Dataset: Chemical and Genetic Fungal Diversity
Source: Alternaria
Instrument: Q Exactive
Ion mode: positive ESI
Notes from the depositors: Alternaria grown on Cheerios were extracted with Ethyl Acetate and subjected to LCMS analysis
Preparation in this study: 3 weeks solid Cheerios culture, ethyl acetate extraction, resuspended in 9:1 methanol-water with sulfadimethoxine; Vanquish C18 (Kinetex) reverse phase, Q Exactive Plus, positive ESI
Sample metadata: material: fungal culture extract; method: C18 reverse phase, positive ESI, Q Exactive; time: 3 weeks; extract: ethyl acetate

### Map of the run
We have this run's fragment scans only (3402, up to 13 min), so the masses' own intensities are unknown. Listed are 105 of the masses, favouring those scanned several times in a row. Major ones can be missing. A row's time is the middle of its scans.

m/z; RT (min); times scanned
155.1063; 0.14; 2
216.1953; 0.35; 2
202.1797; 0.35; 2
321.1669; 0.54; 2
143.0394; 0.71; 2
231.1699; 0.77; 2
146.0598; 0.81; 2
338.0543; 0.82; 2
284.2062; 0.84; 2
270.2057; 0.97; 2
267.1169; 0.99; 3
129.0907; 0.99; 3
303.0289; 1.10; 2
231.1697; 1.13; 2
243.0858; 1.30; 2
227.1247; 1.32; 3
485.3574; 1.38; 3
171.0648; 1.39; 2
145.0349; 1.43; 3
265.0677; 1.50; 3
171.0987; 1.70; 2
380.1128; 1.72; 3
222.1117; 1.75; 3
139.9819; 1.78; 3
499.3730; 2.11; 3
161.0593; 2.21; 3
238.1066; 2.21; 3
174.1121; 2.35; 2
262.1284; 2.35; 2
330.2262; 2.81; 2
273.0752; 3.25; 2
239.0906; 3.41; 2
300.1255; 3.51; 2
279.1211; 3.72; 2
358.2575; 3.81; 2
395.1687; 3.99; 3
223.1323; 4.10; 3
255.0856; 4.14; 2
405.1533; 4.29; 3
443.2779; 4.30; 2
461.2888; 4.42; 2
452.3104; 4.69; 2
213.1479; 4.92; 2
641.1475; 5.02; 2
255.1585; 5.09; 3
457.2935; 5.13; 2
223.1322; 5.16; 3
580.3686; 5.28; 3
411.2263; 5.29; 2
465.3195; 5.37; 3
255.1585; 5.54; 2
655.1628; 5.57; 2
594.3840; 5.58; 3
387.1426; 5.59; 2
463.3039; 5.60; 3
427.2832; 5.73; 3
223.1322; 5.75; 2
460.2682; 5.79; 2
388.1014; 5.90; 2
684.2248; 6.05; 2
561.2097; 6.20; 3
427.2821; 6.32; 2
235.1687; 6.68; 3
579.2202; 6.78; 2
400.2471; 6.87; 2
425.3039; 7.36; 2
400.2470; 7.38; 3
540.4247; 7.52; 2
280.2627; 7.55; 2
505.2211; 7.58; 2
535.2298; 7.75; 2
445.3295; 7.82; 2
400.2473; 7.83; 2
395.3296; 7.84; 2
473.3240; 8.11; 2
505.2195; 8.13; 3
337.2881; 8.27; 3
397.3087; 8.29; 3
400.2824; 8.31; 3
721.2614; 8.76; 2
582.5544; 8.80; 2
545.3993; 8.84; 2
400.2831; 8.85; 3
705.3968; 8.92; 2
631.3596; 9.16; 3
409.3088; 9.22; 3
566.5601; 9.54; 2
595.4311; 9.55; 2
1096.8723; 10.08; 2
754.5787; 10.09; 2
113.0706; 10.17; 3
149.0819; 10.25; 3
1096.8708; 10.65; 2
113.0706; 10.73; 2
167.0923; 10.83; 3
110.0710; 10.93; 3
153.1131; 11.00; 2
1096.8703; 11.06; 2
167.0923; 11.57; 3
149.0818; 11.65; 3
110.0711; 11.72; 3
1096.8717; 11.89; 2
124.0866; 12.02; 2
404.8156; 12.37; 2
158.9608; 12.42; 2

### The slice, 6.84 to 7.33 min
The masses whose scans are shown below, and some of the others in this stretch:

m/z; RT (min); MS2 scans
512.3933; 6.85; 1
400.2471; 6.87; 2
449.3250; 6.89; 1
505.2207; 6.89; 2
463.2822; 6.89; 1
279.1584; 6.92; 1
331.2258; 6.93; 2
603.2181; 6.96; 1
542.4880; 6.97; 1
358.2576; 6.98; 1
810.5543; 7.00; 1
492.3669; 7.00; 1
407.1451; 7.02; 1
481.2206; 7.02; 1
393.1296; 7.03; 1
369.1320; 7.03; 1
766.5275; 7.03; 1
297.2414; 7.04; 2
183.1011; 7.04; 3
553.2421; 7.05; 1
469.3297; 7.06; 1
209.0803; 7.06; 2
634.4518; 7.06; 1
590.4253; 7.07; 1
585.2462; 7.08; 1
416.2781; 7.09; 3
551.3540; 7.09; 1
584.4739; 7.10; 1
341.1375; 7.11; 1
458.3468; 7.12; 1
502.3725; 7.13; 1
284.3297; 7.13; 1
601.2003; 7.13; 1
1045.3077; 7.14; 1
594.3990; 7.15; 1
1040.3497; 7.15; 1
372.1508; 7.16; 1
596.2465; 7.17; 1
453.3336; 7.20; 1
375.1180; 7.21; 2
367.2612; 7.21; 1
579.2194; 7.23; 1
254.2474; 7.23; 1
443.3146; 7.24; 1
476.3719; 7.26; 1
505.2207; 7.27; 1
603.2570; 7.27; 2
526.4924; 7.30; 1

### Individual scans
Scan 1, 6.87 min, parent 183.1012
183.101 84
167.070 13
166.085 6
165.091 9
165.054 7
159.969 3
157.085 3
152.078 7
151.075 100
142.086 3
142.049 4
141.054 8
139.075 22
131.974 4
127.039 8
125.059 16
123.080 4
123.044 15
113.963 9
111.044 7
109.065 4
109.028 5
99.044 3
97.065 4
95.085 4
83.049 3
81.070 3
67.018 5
The ion is C10H15O3+. Estimated probability 1.00.
Assigned peaks:
183.101 C10H15O3+ precursor
167.070 C9H11O3+ (CH4 lost)
165.091 C10H13O2+ (H2O lost)
151.075 C9H11O2+ (CH4O lost)
141.054 C7H9O3+ (C3H6 lost)
139.075 C8H11O2+ (C2H4O lost)
127.039 C6H7O3+ (C4H8 lost)
125.059 C7H9O2+ (C3H6O lost)
123.044 C7H7O2+ (C3H8O lost)
111.044 C6H7O2+ (C4H8O lost)
109.028 C6H5O2+ (C4H10O lost)
95.085 C7H11+ (C3H4O3 lost)
67.018 C4H3O+

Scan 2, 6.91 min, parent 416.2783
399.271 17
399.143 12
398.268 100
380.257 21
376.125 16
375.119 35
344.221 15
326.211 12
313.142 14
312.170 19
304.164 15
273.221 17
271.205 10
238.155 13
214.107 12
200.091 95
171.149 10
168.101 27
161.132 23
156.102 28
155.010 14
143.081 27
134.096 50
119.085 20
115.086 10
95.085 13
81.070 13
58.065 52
C25H38NO4+; most likely C25H37NO4 as [M+H]+. No structure assigned. Estimated probability 0.95.
Assigned peaks:
398.268 C25H36NO3+ (H2O lost)
380.257 C25H34NO2+ (2 H2O lost)
344.221 C21H30NO3+ (C4H8O lost)
326.211 C21H28NO2+ (C4H10O2 lost)
273.221 C19H29O+
271.205 C19H27O+
214.107 C10H16NO4+
200.091 C9H14NO4+
168.101 C9H14NO2+
161.132 C12H17+
156.102 C8H14NO2+
134.096 C9H12N+
119.085 C9H11+
95.085 C7H11+
81.070 C6H9+
58.065 C3H8N+
Chance of each structure for C25H37NO4 [M+H]+:
0.27 CC1CC(C)C2C(C=CC(C3(C)OC3C)C2C(=O)C2=C(O)C(C(C)C)N(C)C2=O)C1
0.73 none of these

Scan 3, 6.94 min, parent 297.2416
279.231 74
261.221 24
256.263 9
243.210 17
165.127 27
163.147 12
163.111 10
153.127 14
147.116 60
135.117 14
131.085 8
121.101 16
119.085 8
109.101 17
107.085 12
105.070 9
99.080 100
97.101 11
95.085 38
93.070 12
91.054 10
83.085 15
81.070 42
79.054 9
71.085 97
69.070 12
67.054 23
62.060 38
The ion is C18H33O3+. Estimated probability 1.00.
Assigned peaks:
279.231 C18H31O2+ (H2O lost)
261.221 C18H29O+ (2 H2O lost)
243.210 C18H27+ (3 H2O lost)
165.127 C11H17O+
163.147 C12H19+
163.111 C11H15O+
153.127 C10H17O+
147.116 C11H15+
135.117 C10H15+
131.085 C10H11+
121.101 C9H13+
119.085 C9H11+
109.101 C8H13+
107.085 C8H11+
105.070 C8H9+
99.080 C6H11O+
97.101 C7H13+
95.085 C7H11+
93.070 C7H9+
91.054 C7H7+
83.085 C6H11+
81.070 C6H9+
79.054 C6H7+
71.085 C5H11+
69.070 C5H9+
67.054 C5H7+

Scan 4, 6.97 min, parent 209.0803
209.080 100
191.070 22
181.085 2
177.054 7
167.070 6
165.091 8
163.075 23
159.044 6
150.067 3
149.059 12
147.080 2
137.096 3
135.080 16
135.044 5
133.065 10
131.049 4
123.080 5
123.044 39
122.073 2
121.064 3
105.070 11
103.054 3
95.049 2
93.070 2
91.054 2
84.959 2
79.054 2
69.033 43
The ion is C11H13O4+. Estimated probability 1.00.
Assigned peaks:
209.080 C11H13O4+ precursor
191.070 C11H11O3+ (H2O lost)
181.085 C10H13O3+ (CO lost)
177.054 C10H9O3+ (CH4O lost)
167.070 C9H11O3+ (C2H2O lost)
165.091 C10H13O2+ (CO2 lost)
163.075 C10H11O2+ (CH2O2 lost)
159.044 C10H7O2+
149.059 C9H9O2+ (C2H4O2 lost)
147.080 C10H11O+ (CH2O3 lost)
137.096 C9H13O+ (C2O3 lost)
135.080 C9H11O+ (C2H2O3 lost)
135.044 C8H7O2+ (C3H6O2 lost)
133.065 C9H9O+ (C2H4O3 lost)
131.049 C9H7O+ (C2H6O3 lost)
123.080 C8H11O+ (C3H2O3 lost)
123.044 C7H7O2+ (C4H6O2 lost)
121.064 C8H9O+ (C3H4O3 lost)
105.070 C8H9+
103.054 C8H7+
93.070 C7H9+
91.054 C7H7+
69.033 C4H5O+

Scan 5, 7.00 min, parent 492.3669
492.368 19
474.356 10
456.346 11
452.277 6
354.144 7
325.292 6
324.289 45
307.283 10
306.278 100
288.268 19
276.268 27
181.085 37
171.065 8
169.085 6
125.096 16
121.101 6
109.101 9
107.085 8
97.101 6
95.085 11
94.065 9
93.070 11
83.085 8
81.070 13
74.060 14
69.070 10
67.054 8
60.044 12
Best ion formula, uncertain: C29H50NO5+. Estimated probability 0.76.
Assigned peaks:
492.368 C29H50NO5+ precursor
474.356 C29H48NO4+ (H2O lost)
456.346 C29H46NO3+ (2 H2O lost)
324.289 C20H38NO2+
306.278 C20H36NO+
288.268 C20H34N+
276.268 C19H34N+
181.085 C10H13O3+
171.065 C8H11O4+
169.085 C9H13O3+
125.096 C8H13O+
121.101 C9H13+
109.101 C8H13+
107.085 C8H11+
97.101 C7H13+
95.085 C7H11+
94.065 C6H8N+
93.070 C7H9+
83.085 C6H11+
81.070 C6H9+
74.060 C3H8NO+
69.070 C5H9+
67.054 C5H7+
60.044 C2H6NO+

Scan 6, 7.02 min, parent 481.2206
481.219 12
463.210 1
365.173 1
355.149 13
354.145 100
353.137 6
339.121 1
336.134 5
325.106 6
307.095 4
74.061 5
The ion is C28H33O7+. This scan alone may not settle the call. Estimated probability 0.94.
Assigned peaks:
481.219 C28H33O7+ precursor
354.145 C21H22O5+•
353.137 C21H21O5+
325.106 C19H17O5+
307.095 C19H15O4+

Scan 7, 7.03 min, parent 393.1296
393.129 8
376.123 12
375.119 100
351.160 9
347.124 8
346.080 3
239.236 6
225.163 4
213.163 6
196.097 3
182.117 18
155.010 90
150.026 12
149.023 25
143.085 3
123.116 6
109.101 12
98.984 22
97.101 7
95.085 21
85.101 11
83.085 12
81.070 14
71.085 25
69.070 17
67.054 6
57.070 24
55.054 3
Best ion formula, uncertain: C21H22NaO6+. Estimated probability 0.63.
Assigned peaks:
393.129 C21H22NaO6+ precursor
375.119 C21H20NaO5+ (H2O lost)
347.124 C20H20NaO4+ (CH2O2 lost)
149.023 C8H5O3+
123.116 C9H15+
109.101 C8H13+
97.101 C7H13+
95.085 C7H11+
85.101 C6H13+
83.085 C6H11+
81.070 C6H9+
71.085 C5H11+
69.070 C5H9+
67.054 C5H7+
57.070 C4H9+

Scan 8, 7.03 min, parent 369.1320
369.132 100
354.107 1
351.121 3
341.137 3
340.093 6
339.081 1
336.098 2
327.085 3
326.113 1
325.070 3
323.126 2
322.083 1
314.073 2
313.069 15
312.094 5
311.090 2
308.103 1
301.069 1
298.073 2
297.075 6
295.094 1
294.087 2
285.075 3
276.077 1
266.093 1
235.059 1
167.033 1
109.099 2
The ion is C21H21O6+. Estimated probability 1.00.
Assigned peaks:
369.132 C21H21O6+ precursor
351.121 C21H19O5+ (H2O lost)
341.137 C20H21O5+ (CO lost)
340.093 C19H16O6+•
336.098 C20H16O5+•
327.085 C18H15O6+ (C3H6 lost)
325.070 C18H13O6+ (C3H8 lost)
323.126 C20H19O4+ (CH2O2 lost)
313.069 C17H13O6+ (C4H8 lost)
311.090 C18H15O5+ (C3H6O lost)
301.069 C16H13O6+ (C5H8 lost)
297.075 C17H13O5+ (C4H8O lost)
285.075 C16H13O5+ (C5H8O lost)
235.059 C12H11O5+
167.033 C8H7O4+

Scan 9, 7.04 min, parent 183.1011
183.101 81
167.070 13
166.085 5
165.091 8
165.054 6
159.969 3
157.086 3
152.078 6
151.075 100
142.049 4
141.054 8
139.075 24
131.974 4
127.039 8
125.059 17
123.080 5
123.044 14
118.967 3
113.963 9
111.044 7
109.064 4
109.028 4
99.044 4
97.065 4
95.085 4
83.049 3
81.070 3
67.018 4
The ion is C10H15O3+. Estimated probability 1.00.
Assigned peaks:
183.101 C10H15O3+ precursor
167.070 C9H11O3+ (CH4 lost)
165.091 C10H13O2+ (H2O lost)
151.075 C9H11O2+ (CH4O lost)
141.054 C7H9O3+ (C3H6 lost)
139.075 C8H11O2+ (C2H4O lost)
127.039 C6H7O3+ (C4H8 lost)
125.059 C7H9O2+ (C3H6O lost)
123.080 C8H11O+ (C2H4O2 lost)
123.044 C7H7O2+ (C3H8O lost)
111.044 C6H7O2+ (C4H8O lost)
109.028 C6H5O2+ (C4H10O lost)
97.065 C6H9O+ (C4H6O2 lost)
95.085 C7H11+ (C3H4O3 lost)
67.018 C4H3O+

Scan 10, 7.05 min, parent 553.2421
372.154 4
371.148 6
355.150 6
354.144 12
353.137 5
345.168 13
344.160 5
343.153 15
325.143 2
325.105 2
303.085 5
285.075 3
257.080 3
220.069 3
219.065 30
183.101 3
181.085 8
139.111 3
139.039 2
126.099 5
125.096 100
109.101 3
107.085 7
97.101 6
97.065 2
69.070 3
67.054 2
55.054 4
Best ion formula, uncertain: C31H37O9+. Estimated probability 0.63.
Assigned peaks:
371.148 C21H23O6+
354.144 C21H22O5+•
353.137 C21H21O5+
345.168 C20H25O5+
343.153 C20H23O5+
303.085 C16H15O6+
219.065 C12H11O4+
181.085 C10H13O3+
125.096 C8H13O+
107.085 C8H11+
97.101 C7H13+

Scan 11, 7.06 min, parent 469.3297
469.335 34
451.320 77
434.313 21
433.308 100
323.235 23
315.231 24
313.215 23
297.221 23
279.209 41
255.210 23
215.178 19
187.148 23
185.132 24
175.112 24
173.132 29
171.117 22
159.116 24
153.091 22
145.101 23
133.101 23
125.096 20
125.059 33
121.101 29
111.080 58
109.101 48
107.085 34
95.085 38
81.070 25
The ion is C30H45O4+. Estimated probability 1.00.
Assigned peaks:
469.335 C30H45O4+ precursor
451.320 C30H43O3+ (H2O lost)
433.308 C30H41O2+ (2 H2O lost)
323.235 C23H31O+
315.231 C21H31O2+
313.215 C21H29O2+
297.221 C21H29O+
279.209 C21H27+
255.210 C19H27+
215.178 C16H23+
187.148 C14H19+
185.132 C14H17+
175.112 C12H15O+
173.132 C13H17+
171.117 C13H15+
159.116 C12H15+
153.091 C9H13O2+
145.101 C11H13+
133.101 C10H13+
125.096 C8H13O+
125.059 C7H9O2+
121.101 C9H13+
111.080 C7H11O+
109.101 C8H13+
107.085 C8H11+
95.085 C7H11+
81.070 C6H9+

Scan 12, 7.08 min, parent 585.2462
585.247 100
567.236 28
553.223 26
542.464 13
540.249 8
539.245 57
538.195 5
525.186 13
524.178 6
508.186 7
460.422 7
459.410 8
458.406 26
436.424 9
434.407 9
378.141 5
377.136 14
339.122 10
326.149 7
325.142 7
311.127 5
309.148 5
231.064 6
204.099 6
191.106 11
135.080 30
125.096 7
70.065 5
Best ion formula, uncertain: C35H37O8+.

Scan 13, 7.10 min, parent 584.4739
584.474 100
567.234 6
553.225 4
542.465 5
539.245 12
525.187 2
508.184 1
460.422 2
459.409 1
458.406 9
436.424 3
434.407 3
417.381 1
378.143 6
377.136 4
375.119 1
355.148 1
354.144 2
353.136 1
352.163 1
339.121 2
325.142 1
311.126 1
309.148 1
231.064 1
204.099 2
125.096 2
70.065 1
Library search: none. Formula: undetermined. Losses from the precursor: C2H2O to 542.465. Small ions: 125.096 C8H13O+, 70.065 C4H8N+.

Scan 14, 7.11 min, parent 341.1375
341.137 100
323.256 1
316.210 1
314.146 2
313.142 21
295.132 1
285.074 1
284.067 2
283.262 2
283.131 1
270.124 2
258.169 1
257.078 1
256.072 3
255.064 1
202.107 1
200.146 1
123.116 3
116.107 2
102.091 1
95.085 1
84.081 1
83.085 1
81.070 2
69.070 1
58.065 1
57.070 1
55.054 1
C20H21O5+; most likely C20H20O5 as [M+H]+. No structure assigned. Estimated probability 0.78.
Assigned peaks:
341.137 C20H21O5+ precursor
313.142 C19H21O4+ (CO lost)
295.132 C19H19O3+ (CH2O2 lost)
284.067 C16H12O5+•
256.072 C15H12O4+•
123.116 C9H15+
81.070 C6H9+
57.070 C4H9+
55.054 C4H7+

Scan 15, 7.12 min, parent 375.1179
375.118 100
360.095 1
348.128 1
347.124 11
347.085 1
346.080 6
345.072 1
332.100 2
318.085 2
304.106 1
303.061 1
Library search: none. Ranked ion formulas (unconfirmed): C18H19N2O7+ 0.79. If right, neutral C18H18N2O7, [M+H]+. Under C18H19N2O7+: assigned ions: 347.124 C17H19N2O6+, 345.072 C16H13N2O7+, 303.061 C14H11N2O6+. Losses from the precursor: CO to 347.124.

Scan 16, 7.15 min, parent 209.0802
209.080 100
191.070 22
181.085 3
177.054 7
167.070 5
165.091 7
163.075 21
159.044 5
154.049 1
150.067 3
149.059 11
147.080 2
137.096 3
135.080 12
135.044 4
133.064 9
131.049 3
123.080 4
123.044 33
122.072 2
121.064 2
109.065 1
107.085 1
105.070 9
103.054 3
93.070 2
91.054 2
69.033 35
The ion is C11H13O4+. Estimated probability 1.00.
Assigned peaks:
209.080 C11H13O4+ precursor
191.070 C11H11O3+ (H2O lost)
181.085 C10H13O3+ (CO lost)
177.054 C10H9O3+ (CH4O lost)
167.070 C9H11O3+ (C2H2O lost)
165.091 C10H13O2+ (CO2 lost)
163.075 C10H11O2+ (CH2O2 lost)
159.044 C10H7O2+
149.059 C9H9O2+ (C2H4O2 lost)
147.080 C10H11O+ (CH2O3 lost)
137.096 C9H13O+ (C2O3 lost)
135.080 C9H11O+ (C2H2O3 lost)
135.044 C8H7O2+ (C3H6O2 lost)
133.064 C9H9O+ (C2H4O3 lost)
131.049 C9H7O+ (C2H6O3 lost)
123.080 C8H11O+ (C3H2O3 lost)
123.044 C7H7O2+ (C4H6O2 lost)
121.064 C8H9O+ (C3H4O3 lost)
109.065 C7H9O+
107.085 C8H11+
105.070 C8H9+
103.054 C8H7+
93.070 C7H9+
91.054 C7H7+
69.033 C4H5O+

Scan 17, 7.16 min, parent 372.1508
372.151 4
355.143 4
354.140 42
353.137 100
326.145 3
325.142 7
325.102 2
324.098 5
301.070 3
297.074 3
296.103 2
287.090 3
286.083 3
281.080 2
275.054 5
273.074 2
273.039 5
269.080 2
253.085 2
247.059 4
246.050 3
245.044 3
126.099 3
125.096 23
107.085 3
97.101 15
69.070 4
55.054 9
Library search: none. Formula: undetermined. Small ions: 125.096 C8H13O+, 97.101 C7H13+, 55.054 C4H7+.

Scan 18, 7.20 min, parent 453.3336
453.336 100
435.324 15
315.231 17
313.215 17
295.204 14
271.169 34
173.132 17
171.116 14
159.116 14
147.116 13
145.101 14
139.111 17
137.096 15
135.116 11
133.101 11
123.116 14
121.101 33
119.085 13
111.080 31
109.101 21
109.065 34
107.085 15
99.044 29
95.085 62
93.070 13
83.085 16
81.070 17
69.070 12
Best ion formula, uncertain: C30H45O3+. Estimated probability 0.87.
Assigned peaks:
453.336 C30H45O3+ precursor
435.324 C30H43O2+ (H2O lost)
315.231 C21H31O2+
313.215 C21H29O2+
295.204 C21H27O+
271.169 C18H23O2+
173.132 C13H17+
171.116 C13H15+
159.116 C12H15+
147.116 C11H15+
145.101 C11H13+
139.111 C9H15O+
137.096 C9H13O+
135.116 C10H15+
133.101 C10H13+
123.116 C9H15+
121.101 C9H13+
119.085 C9H11+
111.080 C7H11O+
109.101 C8H13+
109.065 C7H9O+
107.085 C8H11+
99.044 C5H7O2+
95.085 C7H11+
93.070 C7H9+
83.085 C6H11+
81.070 C6H9+
69.070 C5H9+
Chance of each structure for C30H46O4 [M+H-H2O]+:
0.10 enoxolone, CC1(C(=O)O)CCC2(C)CCC3(C)C(=CC(=O)C4C5(C)CCC(O)C(C)(C)C5CCC43C)C2C1
0.90 none of these

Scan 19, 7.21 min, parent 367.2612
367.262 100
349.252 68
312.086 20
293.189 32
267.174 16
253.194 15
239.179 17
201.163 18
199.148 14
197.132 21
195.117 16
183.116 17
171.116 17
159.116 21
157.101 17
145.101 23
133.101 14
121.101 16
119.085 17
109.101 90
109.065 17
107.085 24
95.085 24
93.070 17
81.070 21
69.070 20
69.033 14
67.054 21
The ion is C25H35O2+. Estimated probability 1.00. Likely class: Prenol lipids.
Assigned peaks:
367.262 C25H35O2+ precursor
349.252 C25H33O+ (H2O lost)
293.189 C21H25O+ (C4H10O lost)
267.174 C19H23O+
253.194 C19H25+
239.179 C18H23+
201.163 C15H21+
199.148 C15H19+
197.132 C15H17+
195.117 C15H15+
183.116 C14H15+
171.116 C13H15+
159.116 C12H15+
157.101 C12H13+
145.101 C11H13+
133.101 C10H13+
121.101 C9H13+
119.085 C9H11+
109.101 C8H13+
109.065 C7H9O+
107.085 C8H11+
95.085 C7H11+
93.070 C7H9+
81.070 C6H9+
69.070 C5H9+
69.033 C4H5O+
67.054 C5H7+

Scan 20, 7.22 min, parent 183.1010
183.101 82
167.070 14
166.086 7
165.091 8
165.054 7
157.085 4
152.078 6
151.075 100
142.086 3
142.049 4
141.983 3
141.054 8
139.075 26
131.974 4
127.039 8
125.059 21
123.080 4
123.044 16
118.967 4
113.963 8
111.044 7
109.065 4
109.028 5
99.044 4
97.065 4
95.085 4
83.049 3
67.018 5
The ion is C10H15O3+. Estimated probability 1.00.
Assigned peaks:
183.101 C10H15O3+ precursor
167.070 C9H11O3+ (CH4 lost)
165.091 C10H13O2+ (H2O lost)
151.075 C9H11O2+ (CH4O lost)
141.054 C7H9O3+ (C3H6 lost)
139.075 C8H11O2+ (C2H4O lost)
127.039 C6H7O3+ (C4H8 lost)
125.059 C7H9O2+ (C3H6O lost)
123.044 C7H7O2+ (C3H8O lost)
111.044 C6H7O2+ (C4H8O lost)
109.028 C6H5O2+ (C4H10O lost)
99.044 C5H7O2+ (C5H8O lost)
97.065 C6H9O+ (C4H6O2 lost)
95.085 C7H11+ (C3H4O3 lost)
67.018 C4H3O+

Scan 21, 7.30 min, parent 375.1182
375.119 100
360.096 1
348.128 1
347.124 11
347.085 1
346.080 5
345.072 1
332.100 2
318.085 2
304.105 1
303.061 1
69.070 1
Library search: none. Ranked ion formulas (unconfirmed): C19H23N2O2S2+ 0.63; C21H20NaO5+ 0.13. If right, neutral C19H22N2O2S2, [M+H]+. Under C19H23N2O2S2+: peaks explained: 347.124 C18H23N2OS2+, 345.072 C17H17N2O2S2+, 303.061 C15H15N2OS2+, 69.070 C5H9+. Losses from the precursor: CO to 347.124.

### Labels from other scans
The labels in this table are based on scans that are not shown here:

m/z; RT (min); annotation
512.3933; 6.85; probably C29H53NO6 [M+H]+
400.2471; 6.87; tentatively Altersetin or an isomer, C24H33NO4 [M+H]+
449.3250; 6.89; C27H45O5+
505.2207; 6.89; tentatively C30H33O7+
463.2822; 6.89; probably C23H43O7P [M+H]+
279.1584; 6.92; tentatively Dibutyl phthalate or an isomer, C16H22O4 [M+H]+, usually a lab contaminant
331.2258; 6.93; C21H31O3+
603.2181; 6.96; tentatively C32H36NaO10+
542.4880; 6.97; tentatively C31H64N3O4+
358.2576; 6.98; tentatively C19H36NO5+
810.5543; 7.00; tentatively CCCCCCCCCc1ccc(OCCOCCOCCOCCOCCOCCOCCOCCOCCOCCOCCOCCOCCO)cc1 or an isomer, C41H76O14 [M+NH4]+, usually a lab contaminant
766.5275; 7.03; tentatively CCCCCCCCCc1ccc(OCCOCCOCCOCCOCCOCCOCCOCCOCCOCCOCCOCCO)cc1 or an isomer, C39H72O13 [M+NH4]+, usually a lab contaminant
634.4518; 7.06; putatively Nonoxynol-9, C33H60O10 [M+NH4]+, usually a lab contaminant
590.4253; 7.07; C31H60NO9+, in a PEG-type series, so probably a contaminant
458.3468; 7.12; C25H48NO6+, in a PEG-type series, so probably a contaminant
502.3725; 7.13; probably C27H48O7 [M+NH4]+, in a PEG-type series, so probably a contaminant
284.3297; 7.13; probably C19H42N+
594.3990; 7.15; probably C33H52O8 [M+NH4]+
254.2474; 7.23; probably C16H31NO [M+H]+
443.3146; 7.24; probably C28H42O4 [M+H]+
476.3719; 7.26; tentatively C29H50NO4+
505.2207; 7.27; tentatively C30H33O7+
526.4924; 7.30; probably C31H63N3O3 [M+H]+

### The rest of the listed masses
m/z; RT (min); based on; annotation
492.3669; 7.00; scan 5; tentatively C29H50NO5+
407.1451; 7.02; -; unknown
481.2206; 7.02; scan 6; probably C28H33O7+
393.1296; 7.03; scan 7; tentatively C21H22NaO6+
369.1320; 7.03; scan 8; C21H21O6+
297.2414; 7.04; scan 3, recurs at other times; C18H33O3+ (perhaps background, or a peak's tail)
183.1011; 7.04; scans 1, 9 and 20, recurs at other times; C10H15O3+ (perhaps background, or a peak's tail)
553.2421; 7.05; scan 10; tentatively C31H37O9+
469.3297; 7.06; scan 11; C30H45O4+
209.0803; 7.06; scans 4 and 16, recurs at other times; C11H13O4+ (perhaps background, or a peak's tail)
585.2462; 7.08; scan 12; tentatively C35H37O8+
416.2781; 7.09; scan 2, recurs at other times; probably C25H37NO4 [M+H]+ (perhaps background, or a peak's tail)
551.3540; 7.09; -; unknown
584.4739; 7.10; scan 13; unknown
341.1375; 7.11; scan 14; probably C20H20O5 [M+H]+
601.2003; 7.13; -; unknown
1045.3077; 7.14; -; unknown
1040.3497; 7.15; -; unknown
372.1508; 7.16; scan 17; unknown
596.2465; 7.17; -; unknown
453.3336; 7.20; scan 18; tentatively C30H45O3+
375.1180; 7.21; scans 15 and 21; unknown
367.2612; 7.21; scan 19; C25H35O2+
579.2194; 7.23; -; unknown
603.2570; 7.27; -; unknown